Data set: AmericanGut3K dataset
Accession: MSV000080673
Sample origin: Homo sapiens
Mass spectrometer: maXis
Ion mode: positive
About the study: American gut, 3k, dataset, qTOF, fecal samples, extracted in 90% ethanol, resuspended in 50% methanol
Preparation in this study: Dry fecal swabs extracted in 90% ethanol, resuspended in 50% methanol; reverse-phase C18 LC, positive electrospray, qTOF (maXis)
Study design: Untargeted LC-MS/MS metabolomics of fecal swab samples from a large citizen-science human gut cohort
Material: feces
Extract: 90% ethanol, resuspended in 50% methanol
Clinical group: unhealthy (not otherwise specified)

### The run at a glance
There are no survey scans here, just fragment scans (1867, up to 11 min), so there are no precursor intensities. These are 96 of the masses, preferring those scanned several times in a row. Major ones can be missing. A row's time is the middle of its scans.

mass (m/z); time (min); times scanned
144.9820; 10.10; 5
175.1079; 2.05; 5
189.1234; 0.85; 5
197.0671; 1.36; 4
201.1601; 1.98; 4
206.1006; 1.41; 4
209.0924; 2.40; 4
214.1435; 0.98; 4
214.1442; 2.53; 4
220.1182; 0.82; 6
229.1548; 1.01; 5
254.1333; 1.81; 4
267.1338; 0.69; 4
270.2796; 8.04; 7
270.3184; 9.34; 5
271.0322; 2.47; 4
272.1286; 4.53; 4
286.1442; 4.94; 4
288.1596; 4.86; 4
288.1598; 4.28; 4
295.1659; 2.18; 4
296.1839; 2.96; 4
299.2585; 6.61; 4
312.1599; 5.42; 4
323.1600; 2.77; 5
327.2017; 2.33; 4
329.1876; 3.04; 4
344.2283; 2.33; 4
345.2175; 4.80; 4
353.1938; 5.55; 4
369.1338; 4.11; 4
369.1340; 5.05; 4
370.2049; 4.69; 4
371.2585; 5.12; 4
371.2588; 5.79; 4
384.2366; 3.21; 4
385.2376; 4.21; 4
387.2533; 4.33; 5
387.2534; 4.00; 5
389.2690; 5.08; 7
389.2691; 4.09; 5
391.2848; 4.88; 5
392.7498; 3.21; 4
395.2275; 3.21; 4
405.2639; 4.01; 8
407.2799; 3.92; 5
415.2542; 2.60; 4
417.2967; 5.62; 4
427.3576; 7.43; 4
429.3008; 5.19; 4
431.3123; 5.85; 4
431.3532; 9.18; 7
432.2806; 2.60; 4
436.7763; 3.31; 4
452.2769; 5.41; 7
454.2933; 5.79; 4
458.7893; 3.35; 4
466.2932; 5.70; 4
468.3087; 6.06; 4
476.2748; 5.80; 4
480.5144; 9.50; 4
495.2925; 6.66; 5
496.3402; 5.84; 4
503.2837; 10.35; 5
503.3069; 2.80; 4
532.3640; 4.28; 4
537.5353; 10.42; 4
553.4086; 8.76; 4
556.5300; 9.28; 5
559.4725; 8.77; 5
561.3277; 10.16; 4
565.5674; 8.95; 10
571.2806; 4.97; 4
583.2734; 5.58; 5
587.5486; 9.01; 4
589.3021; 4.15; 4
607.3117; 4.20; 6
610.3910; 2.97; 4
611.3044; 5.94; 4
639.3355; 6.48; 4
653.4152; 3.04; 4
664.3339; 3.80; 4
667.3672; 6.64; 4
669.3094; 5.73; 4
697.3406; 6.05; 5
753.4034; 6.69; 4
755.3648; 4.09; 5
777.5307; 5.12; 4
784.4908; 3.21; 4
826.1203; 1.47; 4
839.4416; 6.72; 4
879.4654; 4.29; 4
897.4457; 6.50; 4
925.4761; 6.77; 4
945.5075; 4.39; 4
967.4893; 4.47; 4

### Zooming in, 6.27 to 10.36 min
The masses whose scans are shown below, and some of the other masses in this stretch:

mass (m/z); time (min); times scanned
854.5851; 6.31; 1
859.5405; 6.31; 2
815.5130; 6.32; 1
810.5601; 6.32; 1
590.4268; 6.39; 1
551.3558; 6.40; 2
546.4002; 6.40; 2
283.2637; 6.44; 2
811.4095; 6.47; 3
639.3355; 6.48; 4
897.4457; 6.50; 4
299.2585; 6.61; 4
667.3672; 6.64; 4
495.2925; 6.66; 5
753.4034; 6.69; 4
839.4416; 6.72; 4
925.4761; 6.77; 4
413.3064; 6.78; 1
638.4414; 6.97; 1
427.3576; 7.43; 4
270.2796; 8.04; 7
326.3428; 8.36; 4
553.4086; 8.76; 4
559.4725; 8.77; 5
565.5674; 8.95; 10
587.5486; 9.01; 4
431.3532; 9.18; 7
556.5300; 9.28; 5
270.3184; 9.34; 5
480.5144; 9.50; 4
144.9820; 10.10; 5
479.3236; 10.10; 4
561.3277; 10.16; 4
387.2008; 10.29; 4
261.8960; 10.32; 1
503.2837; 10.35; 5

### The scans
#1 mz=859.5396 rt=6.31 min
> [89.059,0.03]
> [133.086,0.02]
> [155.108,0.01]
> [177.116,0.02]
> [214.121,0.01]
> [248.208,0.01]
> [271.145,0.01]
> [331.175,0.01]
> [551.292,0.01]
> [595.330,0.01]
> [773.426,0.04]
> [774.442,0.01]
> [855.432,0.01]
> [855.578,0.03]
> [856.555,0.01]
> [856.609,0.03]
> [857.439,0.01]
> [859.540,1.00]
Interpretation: Ion formula probably C43H80NaO15+. This scan alone may not settle the call.

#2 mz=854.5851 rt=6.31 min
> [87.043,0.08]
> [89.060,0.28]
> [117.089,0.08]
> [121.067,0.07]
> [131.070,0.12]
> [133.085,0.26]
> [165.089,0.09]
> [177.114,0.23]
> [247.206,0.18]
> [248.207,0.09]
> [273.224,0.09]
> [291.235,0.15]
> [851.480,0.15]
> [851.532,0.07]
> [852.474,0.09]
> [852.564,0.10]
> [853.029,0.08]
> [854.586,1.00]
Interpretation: Ion formula probably C43H84NO15+. This scan alone may not settle the call.

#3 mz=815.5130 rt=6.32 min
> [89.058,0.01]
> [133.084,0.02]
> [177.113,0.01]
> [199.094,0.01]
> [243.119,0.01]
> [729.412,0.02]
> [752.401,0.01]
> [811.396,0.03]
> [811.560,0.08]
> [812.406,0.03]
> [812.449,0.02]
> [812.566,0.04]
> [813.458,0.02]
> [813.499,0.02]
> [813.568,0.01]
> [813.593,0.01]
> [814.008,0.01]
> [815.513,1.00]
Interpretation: Ion formula probably C41H76NaO14+. Another ion of the same compound would help confirm this.

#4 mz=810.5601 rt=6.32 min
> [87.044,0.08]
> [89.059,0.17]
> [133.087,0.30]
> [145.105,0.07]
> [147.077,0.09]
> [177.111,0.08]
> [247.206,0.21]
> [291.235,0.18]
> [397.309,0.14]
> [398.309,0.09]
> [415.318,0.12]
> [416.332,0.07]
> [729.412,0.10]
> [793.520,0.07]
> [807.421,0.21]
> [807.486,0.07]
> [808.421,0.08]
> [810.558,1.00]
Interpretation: Ion formula probably C41H80NO14+. This scan alone may not settle the call.

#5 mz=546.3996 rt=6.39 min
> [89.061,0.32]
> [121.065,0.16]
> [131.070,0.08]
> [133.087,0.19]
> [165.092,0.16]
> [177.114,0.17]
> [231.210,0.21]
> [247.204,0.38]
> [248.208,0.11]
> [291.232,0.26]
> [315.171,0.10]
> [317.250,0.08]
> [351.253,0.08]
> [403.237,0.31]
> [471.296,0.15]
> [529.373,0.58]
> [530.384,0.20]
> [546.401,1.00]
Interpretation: Ion formula probably C29H56NO8+.

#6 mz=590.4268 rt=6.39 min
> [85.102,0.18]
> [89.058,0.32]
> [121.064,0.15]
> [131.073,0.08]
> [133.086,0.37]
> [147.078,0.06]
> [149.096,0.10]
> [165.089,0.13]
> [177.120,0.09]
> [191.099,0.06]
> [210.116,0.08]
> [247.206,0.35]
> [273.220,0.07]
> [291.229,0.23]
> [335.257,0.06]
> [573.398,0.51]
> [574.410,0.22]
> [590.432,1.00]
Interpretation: Fragments with one fitting formula: 149.096 C10H13O+, 133.086 C6H13O3+, 121.064 C8H9O+, 85.102 C6H13+.

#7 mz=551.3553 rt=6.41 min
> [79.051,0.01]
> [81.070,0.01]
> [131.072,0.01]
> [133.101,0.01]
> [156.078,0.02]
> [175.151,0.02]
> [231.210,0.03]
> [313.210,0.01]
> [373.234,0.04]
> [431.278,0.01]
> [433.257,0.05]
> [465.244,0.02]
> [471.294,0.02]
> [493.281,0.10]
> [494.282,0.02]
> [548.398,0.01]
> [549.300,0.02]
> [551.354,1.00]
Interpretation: Ion formula probably C29H52NaO8+. Another ion of the same compound would help confirm this.

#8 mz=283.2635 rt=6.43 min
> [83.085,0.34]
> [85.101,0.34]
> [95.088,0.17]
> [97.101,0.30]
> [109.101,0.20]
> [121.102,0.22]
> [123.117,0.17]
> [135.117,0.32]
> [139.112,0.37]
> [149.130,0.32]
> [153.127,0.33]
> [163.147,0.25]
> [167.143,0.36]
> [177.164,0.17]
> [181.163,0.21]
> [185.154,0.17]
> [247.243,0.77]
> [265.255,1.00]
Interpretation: Composition C18H35O2+; not identified further.

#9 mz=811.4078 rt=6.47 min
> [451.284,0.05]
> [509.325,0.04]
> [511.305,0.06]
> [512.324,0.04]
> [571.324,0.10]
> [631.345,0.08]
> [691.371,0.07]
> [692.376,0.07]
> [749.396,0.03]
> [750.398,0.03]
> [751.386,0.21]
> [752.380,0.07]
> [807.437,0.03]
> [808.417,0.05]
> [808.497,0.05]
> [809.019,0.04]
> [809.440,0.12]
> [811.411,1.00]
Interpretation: Ion formula probably C39H64NaO16+. This scan alone may not settle the call.

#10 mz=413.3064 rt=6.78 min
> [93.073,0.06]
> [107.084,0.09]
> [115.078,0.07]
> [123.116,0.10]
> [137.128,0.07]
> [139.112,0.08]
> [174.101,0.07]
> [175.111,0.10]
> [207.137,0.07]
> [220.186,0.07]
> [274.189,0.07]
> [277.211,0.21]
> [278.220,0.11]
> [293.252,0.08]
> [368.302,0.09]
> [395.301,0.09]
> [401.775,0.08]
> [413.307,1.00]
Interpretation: Ion formula probably C27H41O3+. This scan alone may not settle the call.

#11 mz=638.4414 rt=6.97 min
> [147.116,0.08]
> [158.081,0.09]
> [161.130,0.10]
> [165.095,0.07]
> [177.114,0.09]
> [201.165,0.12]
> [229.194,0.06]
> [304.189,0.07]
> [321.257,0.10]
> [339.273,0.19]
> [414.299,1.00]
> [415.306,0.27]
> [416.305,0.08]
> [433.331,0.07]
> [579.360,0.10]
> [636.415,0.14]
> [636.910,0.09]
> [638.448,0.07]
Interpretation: Ion formula probably C39H60NO6+.
Peak assignments:
638.448: C39H60NO6+ precursor
433.331: C27H45O4+
415.306: C23H43O6+
414.299: C26H40NO3+
321.257: C24H33+
158.081: C7H12NO3+

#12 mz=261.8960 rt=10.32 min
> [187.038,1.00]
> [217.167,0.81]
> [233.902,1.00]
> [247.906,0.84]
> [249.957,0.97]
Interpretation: Likely inorganic or metal-containing ion.

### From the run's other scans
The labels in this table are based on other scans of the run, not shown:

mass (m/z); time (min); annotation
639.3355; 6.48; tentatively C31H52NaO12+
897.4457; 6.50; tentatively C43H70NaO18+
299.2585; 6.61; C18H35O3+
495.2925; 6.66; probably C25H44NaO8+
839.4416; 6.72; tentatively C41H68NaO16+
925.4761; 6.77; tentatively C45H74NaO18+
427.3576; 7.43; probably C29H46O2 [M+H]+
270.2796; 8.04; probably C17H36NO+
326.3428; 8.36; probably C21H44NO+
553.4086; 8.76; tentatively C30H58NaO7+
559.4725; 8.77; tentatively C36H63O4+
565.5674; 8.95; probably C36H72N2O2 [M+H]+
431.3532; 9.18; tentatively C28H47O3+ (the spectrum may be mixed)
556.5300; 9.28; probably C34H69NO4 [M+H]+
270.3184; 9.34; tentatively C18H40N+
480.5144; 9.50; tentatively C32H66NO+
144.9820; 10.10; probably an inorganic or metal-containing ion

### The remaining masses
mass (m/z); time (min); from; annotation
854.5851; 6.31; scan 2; tentatively C43H84NO15+
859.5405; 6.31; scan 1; tentatively C43H80NaO15+
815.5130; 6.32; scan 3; tentatively C41H76NaO14+
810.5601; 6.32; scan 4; tentatively C41H80NO14+
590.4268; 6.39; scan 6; unlabelled
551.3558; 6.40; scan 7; tentatively C29H52NaO8+
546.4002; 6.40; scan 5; tentatively C29H56NO8+
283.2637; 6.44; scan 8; probably C18H35O2+
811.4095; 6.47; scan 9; tentatively C39H64NaO16+
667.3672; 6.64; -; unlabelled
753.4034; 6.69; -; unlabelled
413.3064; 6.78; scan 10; tentatively C27H41O3+
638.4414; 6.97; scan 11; tentatively C39H60NO6+
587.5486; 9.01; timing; probably [M+Na]+ of the molecule that gives 565.5674 (C36H72N2O2)
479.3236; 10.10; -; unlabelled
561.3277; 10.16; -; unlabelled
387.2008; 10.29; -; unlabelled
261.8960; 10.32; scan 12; probably an inorganic or metal-containing ion
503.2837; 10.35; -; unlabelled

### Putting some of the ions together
- At 8.95 min, 2 masses probably come from one molecule, C36H72N2O2: 565.5674 [M+H]+ and 587.5486 [M+Na]+.